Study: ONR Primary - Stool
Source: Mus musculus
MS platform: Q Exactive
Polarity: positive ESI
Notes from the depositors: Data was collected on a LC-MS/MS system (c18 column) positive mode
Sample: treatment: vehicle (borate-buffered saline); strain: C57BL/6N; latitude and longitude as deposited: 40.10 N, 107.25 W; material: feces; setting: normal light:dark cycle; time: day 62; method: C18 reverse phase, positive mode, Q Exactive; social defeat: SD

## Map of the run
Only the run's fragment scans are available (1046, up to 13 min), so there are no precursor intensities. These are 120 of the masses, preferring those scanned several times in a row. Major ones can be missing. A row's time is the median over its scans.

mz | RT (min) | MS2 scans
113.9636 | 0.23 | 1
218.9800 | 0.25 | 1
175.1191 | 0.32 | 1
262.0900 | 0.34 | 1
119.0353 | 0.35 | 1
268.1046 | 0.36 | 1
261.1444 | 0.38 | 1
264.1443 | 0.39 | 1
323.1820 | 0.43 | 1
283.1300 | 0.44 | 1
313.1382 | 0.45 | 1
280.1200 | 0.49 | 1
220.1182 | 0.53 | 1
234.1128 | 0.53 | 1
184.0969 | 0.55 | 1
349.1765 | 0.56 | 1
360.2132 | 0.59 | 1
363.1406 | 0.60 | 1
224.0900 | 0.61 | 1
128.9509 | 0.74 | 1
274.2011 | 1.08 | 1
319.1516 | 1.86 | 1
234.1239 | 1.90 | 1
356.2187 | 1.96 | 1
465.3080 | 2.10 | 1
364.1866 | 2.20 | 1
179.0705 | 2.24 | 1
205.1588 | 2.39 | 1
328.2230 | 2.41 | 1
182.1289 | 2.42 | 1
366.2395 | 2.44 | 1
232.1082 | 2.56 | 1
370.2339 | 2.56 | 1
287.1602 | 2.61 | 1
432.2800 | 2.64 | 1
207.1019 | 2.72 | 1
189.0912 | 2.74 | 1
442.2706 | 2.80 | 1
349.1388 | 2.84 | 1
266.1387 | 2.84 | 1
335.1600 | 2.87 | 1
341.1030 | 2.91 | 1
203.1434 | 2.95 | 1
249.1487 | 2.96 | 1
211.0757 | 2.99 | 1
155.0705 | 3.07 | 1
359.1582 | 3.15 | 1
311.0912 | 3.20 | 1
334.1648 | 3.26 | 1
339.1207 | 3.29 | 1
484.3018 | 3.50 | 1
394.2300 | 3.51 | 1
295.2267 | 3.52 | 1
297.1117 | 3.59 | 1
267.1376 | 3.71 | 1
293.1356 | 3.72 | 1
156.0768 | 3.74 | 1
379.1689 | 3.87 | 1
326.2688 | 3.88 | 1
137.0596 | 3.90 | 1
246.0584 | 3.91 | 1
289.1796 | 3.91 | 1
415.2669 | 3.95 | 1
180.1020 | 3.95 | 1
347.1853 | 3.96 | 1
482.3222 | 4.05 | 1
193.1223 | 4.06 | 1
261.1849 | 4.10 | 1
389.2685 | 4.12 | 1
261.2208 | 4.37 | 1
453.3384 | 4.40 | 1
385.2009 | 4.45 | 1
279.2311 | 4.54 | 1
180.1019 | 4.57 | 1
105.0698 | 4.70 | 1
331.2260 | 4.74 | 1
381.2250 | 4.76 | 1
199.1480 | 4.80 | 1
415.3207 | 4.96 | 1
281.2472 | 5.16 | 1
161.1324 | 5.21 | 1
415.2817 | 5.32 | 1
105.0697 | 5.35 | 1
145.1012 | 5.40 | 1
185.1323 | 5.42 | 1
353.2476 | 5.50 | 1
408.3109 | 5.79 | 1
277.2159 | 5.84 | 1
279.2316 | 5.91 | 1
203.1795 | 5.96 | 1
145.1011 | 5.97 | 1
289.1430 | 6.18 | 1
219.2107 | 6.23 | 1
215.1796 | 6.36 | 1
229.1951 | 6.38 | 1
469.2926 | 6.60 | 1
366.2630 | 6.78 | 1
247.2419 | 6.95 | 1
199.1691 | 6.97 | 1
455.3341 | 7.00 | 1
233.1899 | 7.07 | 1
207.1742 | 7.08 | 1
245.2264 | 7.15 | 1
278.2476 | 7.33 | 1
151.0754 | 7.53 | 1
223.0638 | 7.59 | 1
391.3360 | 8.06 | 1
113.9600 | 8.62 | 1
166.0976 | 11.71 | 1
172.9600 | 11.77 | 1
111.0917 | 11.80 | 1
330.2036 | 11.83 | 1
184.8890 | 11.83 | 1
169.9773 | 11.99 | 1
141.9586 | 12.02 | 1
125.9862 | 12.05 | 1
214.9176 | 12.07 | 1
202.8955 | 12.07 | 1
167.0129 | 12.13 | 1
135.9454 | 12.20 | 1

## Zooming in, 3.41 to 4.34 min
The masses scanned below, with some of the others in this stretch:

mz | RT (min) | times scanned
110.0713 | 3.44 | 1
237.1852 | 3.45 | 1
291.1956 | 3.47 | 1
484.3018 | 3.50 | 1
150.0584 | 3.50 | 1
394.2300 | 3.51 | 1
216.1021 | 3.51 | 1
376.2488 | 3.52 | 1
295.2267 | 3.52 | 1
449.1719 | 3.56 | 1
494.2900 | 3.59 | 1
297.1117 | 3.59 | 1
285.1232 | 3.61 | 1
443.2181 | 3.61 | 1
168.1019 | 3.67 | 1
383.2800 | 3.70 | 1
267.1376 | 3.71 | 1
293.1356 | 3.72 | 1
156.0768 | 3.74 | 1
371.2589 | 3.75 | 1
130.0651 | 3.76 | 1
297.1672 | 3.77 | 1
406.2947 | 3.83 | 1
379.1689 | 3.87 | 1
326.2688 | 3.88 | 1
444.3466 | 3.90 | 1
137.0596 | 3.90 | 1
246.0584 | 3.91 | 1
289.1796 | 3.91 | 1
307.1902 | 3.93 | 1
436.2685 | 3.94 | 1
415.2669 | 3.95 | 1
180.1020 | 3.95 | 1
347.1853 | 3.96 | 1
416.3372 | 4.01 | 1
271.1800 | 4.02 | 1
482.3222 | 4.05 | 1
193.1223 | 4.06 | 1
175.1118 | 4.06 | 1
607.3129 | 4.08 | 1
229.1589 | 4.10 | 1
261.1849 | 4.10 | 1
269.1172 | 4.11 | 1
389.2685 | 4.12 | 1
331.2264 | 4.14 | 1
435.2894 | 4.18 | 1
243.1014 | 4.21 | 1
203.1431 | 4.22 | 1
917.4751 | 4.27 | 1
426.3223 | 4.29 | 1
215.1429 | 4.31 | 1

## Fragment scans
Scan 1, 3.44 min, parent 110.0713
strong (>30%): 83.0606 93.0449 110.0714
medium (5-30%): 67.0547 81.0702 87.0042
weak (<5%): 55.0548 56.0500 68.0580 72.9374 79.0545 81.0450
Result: Composition C5H8N3+; not identified further. Possibly formed in the source. Estimated probability 1.00.
Peaks:
  m/z 110.0714 C5H8N3+ precursor
  m/z 93.0449 C5H5N2+
  m/z 83.0606 C4H7N2+
  m/z 81.0450 C4H5N2+
  m/z 56.0500 C3H6N+
  m/z 55.0548 C4H7+

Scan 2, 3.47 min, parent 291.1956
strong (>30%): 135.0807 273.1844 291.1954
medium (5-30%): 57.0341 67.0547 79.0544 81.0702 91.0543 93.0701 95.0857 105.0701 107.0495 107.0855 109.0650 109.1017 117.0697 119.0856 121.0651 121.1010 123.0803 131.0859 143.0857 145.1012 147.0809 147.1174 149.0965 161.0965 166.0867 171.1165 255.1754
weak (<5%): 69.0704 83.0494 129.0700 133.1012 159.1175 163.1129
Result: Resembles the [M+H-2H2O]+ spectrum of FA 18:2;O3 (m/z 293.2111); the precursor differs by -H2. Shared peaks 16, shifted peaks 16. That gives C18H27O3+. The scaffold is a hypothesis.
Peaks:
  m/z 291.1954 C18H27O3+ precursor
  m/z 273.1844 C18H25O2+
  m/z 255.1754 C18H23O+
  m/z 171.1165 C13H15+
  m/z 163.1129 C11H15O+
  m/z 161.0965 C11H13O+
  m/z 159.1175 C12H15+
  m/z 149.0965 C10H13O+
  m/z 147.1174 C11H15+
  m/z 147.0809 C10H11O+
  m/z 145.1012 C11H13+
  m/z 143.0857 C11H11+
  m/z 135.0807 C9H11O+
  m/z 133.1012 C10H13+
  m/z 131.0859 C10H11+
  m/z 129.0700 C10H9+
  m/z 123.0803 C8H11O+
  m/z 121.1010 C9H13+
  m/z 121.0651 C8H9O+
  m/z 119.0856 C9H11+
  m/z 117.0697 C9H9+
  m/z 109.1017 C8H13+
  m/z 109.0650 C7H9O+
  m/z 107.0855 C8H11+
  m/z 107.0495 C7H7O+
  m/z 105.0701 C8H9+
  m/z 95.0857 C7H11+
  m/z 93.0701 C7H9+
  m/z 91.0543 C7H7+
  m/z 81.0702 C6H9+
  m/z 79.0544 C6H7+
  m/z 69.0704 C5H9+
  m/z 67.0547 C5H7+

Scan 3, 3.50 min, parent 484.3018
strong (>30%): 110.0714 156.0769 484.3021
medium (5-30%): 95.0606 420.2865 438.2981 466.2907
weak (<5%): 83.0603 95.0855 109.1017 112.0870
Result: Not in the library, but it fragments like a known compound (CCCCCCCCCCCC(=O)NC(Cc1c[nH]cn1)C(=O)O) offset by +146.0579 = +C6H10O4. 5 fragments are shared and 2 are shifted. So [M+H]+ of C24H41N3O7. The scaffold is a hypothesis.
Peaks:
  m/z 484.3021 C24H42N3O7+ precursor
  m/z 466.2907 C24H40N3O6+
  m/z 438.2981 C23H40N3O5+
  m/z 156.0769 C6H10N3O2+
  m/z 112.0870 C5H10N3+
  m/z 110.0714 C5H8N3+
  m/z 109.1017 C8H13+
  m/z 95.0855 C7H11+
  m/z 95.0606 C5H7N2+
  m/z 83.0603 C4H7N2+

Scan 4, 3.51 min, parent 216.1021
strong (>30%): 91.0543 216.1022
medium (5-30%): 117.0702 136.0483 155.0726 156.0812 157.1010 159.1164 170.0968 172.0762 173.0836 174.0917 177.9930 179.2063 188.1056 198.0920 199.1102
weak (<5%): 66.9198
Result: Composition C13H14NO2+; not identified further. Estimated probability 0.99.
Peaks:
  m/z 216.1022 C13H14NO2+ precursor
  m/z 198.0920 C13H12NO+
  m/z 174.0917 C11H12NO+
  m/z 173.0836 C11H11NO+•
  m/z 172.0762 C11H10NO+
  m/z 170.0968 C12H12N+
  m/z 157.1010 C12H13+
  m/z 156.0812 C11H10N+
  m/z 117.0702 C9H9+
  m/z 91.0543 C7H7+

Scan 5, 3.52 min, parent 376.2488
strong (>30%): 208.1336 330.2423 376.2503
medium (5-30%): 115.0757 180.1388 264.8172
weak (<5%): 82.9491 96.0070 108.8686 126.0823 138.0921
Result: Composition C22H34NO4+; not identified further. Estimated probability 0.98.
Peaks:
  m/z 376.2503 C22H34NO4+ precursor
  m/z 330.2423 C21H32NO2+
  m/z 208.1336 C12H18NO2+
  m/z 180.1388 C11H18NO+
  m/z 138.0921 C8H12NO+
  m/z 115.0757 C6H11O2+

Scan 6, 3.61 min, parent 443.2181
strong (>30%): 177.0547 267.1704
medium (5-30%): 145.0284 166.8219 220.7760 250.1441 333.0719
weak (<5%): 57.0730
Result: Composition C24H31N2O6+; not identified further. Estimated probability 0.95. Likely class: Cinnamic acids and derivatives.
Peaks:
  m/z 267.1704 C14H23N2O3+
  m/z 250.1441 C14H20NO3+
  m/z 177.0547 C10H9O3+
  m/z 145.0284 C9H5O2+

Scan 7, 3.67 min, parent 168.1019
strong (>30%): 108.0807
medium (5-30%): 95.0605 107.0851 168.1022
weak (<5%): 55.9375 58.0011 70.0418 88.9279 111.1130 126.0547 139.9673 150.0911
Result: Composition C9H14NO2+; not identified further. Estimated probability 1.00.
Peaks:
  m/z 168.1022 C9H14NO2+ precursor
  m/z 150.0911 C9H12NO+
  m/z 126.0547 C6H8NO2+
  m/z 108.0807 C7H10N+
  m/z 107.0851 C8H11+

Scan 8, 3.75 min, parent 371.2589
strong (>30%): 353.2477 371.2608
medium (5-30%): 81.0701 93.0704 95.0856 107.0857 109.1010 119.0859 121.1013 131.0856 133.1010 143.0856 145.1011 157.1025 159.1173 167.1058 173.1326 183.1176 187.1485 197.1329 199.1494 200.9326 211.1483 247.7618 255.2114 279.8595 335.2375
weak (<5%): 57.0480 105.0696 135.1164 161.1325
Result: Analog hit: Muricholic acid | CC(CCC(=O)O)C1CCC2C3C(O)C(O)C4CC(O)CCC4(C)C3CCC12C | [M+H-2H2O]+ | delta -2.0157 | -H2. 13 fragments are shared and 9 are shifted. That gives C24H35O3+. Treat the relationship as a lead only.
Peaks:
  m/z 371.2608 C24H35O3+ precursor
  m/z 353.2477 C24H33O2+
  m/z 335.2375 C24H31O+
  m/z 255.2114 C19H27+
  m/z 211.1483 C16H19+
  m/z 197.1329 C15H17+
  m/z 187.1485 C14H19+
  m/z 183.1176 C14H15+
  m/z 173.1326 C13H17+
  m/z 161.1325 C12H17+
  m/z 159.1173 C12H15+
  m/z 145.1011 C11H13+
  m/z 143.0856 C11H11+
  m/z 135.1164 C10H15+
  m/z 133.1010 C10H13+
  m/z 131.0856 C10H11+
  m/z 121.1013 C9H13+
  m/z 119.0859 C9H11+
  m/z 109.1010 C8H13+
  m/z 107.0857 C8H11+
  m/z 105.0696 C8H9+
  m/z 95.0856 C7H11+
  m/z 93.0704 C7H9+
  m/z 81.0701 C6H9+

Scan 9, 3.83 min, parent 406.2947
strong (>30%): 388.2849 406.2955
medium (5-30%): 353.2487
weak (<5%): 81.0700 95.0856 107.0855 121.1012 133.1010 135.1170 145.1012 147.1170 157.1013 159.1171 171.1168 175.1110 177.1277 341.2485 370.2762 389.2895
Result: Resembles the [M+H]+ spectrum of a known compound (COC(=O)CCC(C)C1CCC2C3CC(=O)C4CC(O)CCC4(C)C3CCC12C, m/z 405.2999); the precursor differs by +N -CH. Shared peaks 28, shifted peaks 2. So [M+H]+ of C24H39NO4. Treat the relationship as a lead only.
Peaks:
  m/z 406.2955 C24H40NO4+ precursor
  m/z 388.2849 C24H38NO3+
  m/z 177.1277 C12H17O+
  m/z 175.1110 C12H15O+
  m/z 171.1168 C13H15+
  m/z 159.1171 C12H15+
  m/z 157.1013 C12H13+
  m/z 147.1170 C11H15+
  m/z 145.1012 C11H13+
  m/z 135.1170 C10H15+
  m/z 133.1010 C10H13+
  m/z 121.1012 C9H13+
  m/z 107.0855 C8H11+
  m/z 95.0856 C7H11+
  m/z 81.0700 C6H9+

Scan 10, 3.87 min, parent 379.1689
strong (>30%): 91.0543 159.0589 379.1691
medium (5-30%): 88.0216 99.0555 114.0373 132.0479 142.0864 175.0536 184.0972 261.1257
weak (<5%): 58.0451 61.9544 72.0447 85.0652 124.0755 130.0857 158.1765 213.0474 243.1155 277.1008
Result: Composition C19H27N2O4S+; not identified further. Estimated probability 0.91.
Ranked candidates for C19H28N2O5S [M+H-H2O]+:
  CC(C)(CO)C(O)C(=O)NCCC(=O)NCCSC(=O)Cc1ccccc1 (in silico): 13%
  none of these: 87%
Peaks:
  m/z 379.1691 C19H27N2O4S+ precursor
  m/z 277.1008 C14H17N2O2S+
  m/z 243.1155 C11H19N2O2S+
  m/z 184.0972 C9H14NO3+
  m/z 159.0589 C6H11N2OS+
  m/z 142.0864 C7H12NO2+
  m/z 132.0479 C5H10NOS+
  m/z 130.0857 C6H12NO2+
  m/z 124.0755 C7H10NO+
  m/z 114.0373 C5H8NS+
  m/z 99.0555 C4H7N2O+
  m/z 91.0543 C7H7+
  m/z 88.0216 C3H6NS+
  m/z 72.0447 C3H6NO+

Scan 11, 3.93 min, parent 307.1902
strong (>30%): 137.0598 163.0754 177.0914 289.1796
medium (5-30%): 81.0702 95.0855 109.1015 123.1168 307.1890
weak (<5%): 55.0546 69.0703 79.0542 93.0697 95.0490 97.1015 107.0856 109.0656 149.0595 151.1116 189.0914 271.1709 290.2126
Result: Composition C18H27O4+; not identified further. Estimated probability 0.99.
Peaks:
  m/z 307.1890 C18H27O4+ precursor
  m/z 289.1796 C18H25O3+
  m/z 189.0914 C12H13O2+
  m/z 177.0914 C11H13O2+
  m/z 163.0754 C10H11O2+
  m/z 137.0598 C8H9O2+
  m/z 123.1168 C9H15+
  m/z 109.1015 C8H13+
  m/z 107.0856 C8H11+
  m/z 95.0855 C7H11+
  m/z 95.0490 C6H7O+
  m/z 93.0697 C7H9+
  m/z 81.0702 C6H9+
  m/z 69.0703 C5H9+
  m/z 55.0546 C4H7+

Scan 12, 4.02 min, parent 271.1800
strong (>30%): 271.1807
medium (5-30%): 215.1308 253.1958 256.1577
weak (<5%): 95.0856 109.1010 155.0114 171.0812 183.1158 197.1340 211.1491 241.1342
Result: Fragments with one fitting formula: 109.1010 C8H13+, 95.0856 C7H11+.

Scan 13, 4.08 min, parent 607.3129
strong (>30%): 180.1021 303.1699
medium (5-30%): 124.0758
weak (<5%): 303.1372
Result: Composition C33H43N4O7+; not identified further. Estimated probability 0.90. Likely class: Tetrapyrroles and derivatives.
Peaks:
  m/z 303.1699 C17H23N2O3+
  m/z 180.1021 C10H14NO2+
  m/z 124.0758 C7H10NO+

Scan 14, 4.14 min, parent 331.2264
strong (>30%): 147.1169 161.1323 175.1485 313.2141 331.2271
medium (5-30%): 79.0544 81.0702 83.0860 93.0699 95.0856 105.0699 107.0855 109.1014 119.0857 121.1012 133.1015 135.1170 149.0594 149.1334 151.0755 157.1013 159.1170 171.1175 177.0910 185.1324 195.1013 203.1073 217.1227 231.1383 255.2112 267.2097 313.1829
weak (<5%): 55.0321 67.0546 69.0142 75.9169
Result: Composition C21H31O3+; not identified further. Estimated probability 0.99. Likely class: Steroids and steroid derivatives.
Peaks:
  m/z 331.2271 C21H31O3+ precursor
  m/z 255.2112 C19H27+
  m/z 231.1383 C15H19O2+
  m/z 217.1227 C14H17O2+
  m/z 203.1073 C13H15O2+
  m/z 195.1013 C11H15O3+
  m/z 185.1324 C14H17+
  m/z 177.0910 C11H13O2+
  m/z 175.1485 C13H19+
  m/z 171.1175 C13H15+
  m/z 161.1323 C12H17+
  m/z 159.1170 C12H15+
  m/z 157.1013 C12H13+
  m/z 151.0755 C9H11O2+
  m/z 149.1334 C11H17+
  m/z 149.0594 C9H9O2+
  m/z 147.1169 C11H15+
  m/z 135.1170 C10H15+
  m/z 133.1015 C10H13+
  m/z 121.1012 C9H13+
  m/z 119.0857 C9H11+
  m/z 109.1014 C8H13+
  m/z 107.0855 C8H11+
  m/z 105.0699 C8H9+
  m/z 95.0856 C7H11+
  m/z 93.0699 C7H9+
  m/z 83.0860 C6H11+
  m/z 81.0702 C6H9+
  m/z 79.0544 C6H7+
  m/z 67.0546 C5H7+

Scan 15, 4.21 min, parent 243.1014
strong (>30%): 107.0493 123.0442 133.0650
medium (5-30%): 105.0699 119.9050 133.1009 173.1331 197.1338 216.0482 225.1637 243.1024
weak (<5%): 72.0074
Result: Composition C15H15O3+; not identified further. Estimated probability 1.00. Likely class: Isoflavonoids.
Peaks:
  m/z 243.1024 C15H15O3+ precursor
  m/z 133.0650 C9H9O+
  m/z 123.0442 C7H7O2+
  m/z 107.0493 C7H7O+
  m/z 105.0699 C8H9+

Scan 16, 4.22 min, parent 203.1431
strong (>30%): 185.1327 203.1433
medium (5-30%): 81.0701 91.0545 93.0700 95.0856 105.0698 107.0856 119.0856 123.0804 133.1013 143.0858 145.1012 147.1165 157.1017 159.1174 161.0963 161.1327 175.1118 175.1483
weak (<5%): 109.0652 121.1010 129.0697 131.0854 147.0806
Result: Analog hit: Dihydrojasmonic Acid | CCCCCC1C(=O)CCC1CC(=O)O | [M+H-2H2O]+ | delta +26.0157 | +C2H2. 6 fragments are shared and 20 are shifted. That gives C14H19O+. Most simply C2H2 more (two carbons and a double bond), position undetermined. The scaffold is a hypothesis.
Peaks:
  m/z 203.1433 C14H19O+ precursor
  m/z 185.1327 C14H17+
  m/z 175.1483 C13H19+
  m/z 175.1118 C12H15O+
  m/z 161.1327 C12H17+
  m/z 161.0963 C11H13O+
  m/z 159.1174 C12H15+
  m/z 157.1017 C12H13+
  m/z 147.1165 C11H15+
  m/z 147.0806 C10H11O+
  m/z 145.1012 C11H13+
  m/z 143.0858 C11H11+
  m/z 133.1013 C10H13+
  m/z 131.0854 C10H11+
  m/z 123.0804 C8H11O+
  m/z 121.1010 C9H13+
  m/z 119.0856 C9H11+
  m/z 109.0652 C7H9O+
  m/z 107.0856 C8H11+
  m/z 105.0698 C8H9+
  m/z 95.0856 C7H11+
  m/z 93.0700 C7H9+
  m/z 91.0545 C7H7+
  m/z 81.0701 C6H9+

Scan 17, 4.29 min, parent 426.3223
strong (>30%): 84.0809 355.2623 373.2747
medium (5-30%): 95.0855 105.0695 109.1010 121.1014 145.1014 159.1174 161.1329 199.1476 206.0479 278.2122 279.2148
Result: Composition C24H44NO5+; not identified further. Estimated probability 0.95. Likely class: Steroids and steroid derivatives.
Peaks:
  m/z 373.2747 C24H37O3+
  m/z 355.2623 C24H35O2+
  m/z 278.2122 C17H28NO2+
  m/z 199.1476 C15H19+
  m/z 161.1329 C12H17+
  m/z 159.1174 C12H15+
  m/z 145.1014 C11H13+
  m/z 121.1014 C9H13+
  m/z 109.1010 C8H13+
  m/z 105.0695 C8H9+
  m/z 95.0855 C7H11+

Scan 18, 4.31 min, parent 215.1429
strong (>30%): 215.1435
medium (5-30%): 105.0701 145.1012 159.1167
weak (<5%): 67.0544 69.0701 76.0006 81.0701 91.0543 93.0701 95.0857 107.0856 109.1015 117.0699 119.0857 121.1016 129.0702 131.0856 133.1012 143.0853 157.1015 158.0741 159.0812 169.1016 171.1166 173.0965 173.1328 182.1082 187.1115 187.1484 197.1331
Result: Composition C15H19O+; not identified further. Estimated probability 1.00.
Peaks:
  m/z 215.1435 C15H19O+ precursor
  m/z 197.1331 C15H17+
  m/z 187.1484 C14H19+
  m/z 187.1115 C13H15O+
  m/z 173.1328 C13H17+
  m/z 173.0965 C12H13O+
  m/z 171.1166 C13H15+
  m/z 169.1016 C13H13+
  m/z 159.1167 C12H15+
  m/z 159.0812 C11H11O+
  m/z 157.1015 C12H13+
  m/z 145.1012 C11H13+
  m/z 143.0853 C11H11+
  m/z 133.1012 C10H13+
  m/z 131.0856 C10H11+
  m/z 129.0702 C10H9+
  m/z 121.1016 C9H13+
  m/z 119.0857 C9H11+
  m/z 117.0699 C9H9+
  m/z 109.1015 C8H13+
  m/z 107.0856 C8H11+
  m/z 105.0701 C8H9+
  m/z 95.0857 C7H11+
  m/z 93.0701 C7H9+
  m/z 91.0543 C7H7+
  m/z 81.0701 C6H9+
  m/z 69.0701 C5H9+
  m/z 67.0544 C5H7+

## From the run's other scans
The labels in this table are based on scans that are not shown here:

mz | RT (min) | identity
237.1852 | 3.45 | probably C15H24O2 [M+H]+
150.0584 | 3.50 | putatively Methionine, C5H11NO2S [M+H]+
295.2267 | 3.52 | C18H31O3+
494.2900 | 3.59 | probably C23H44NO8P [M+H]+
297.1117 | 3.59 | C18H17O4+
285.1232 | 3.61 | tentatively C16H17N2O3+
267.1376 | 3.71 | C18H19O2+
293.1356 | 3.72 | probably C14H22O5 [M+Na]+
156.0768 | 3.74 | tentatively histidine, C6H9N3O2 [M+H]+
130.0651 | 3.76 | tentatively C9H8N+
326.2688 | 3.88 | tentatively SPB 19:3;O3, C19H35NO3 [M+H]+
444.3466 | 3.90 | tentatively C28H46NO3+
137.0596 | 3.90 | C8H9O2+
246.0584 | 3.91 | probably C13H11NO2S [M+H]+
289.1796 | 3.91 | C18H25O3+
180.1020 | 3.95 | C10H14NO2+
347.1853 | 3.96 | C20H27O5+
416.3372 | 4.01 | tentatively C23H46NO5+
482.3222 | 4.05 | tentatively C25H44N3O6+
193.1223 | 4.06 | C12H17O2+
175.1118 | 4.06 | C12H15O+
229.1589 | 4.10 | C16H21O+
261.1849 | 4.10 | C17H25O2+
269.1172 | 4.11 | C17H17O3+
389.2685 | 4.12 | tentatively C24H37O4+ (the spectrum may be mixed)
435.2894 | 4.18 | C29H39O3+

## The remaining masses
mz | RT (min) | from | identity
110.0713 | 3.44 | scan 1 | C5H8N3+
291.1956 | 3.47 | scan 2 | C18H27O3+
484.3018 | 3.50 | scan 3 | probably C24H41N3O7 [M+H]+
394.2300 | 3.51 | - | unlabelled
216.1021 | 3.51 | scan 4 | C13H14NO2+
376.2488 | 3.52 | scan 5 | C22H34NO4+
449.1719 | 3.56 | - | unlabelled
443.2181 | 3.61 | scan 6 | C24H31N2O6+
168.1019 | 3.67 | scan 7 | C9H14NO2+
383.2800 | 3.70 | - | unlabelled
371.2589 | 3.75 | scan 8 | C24H35O3+
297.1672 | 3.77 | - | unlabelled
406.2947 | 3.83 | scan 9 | probably C24H39NO4 [M+H]+
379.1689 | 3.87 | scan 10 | C19H27N2O4S+
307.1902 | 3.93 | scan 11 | C18H27O4+
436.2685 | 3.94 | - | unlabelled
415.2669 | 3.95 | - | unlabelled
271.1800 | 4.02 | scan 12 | unlabelled
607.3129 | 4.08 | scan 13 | C33H43N4O7+
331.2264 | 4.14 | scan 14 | C21H31O3+
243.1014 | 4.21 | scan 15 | C15H15O3+
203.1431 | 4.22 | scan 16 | C14H19O+
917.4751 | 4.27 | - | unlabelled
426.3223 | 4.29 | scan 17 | C24H44NO5+
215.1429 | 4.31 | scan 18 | C15H19O+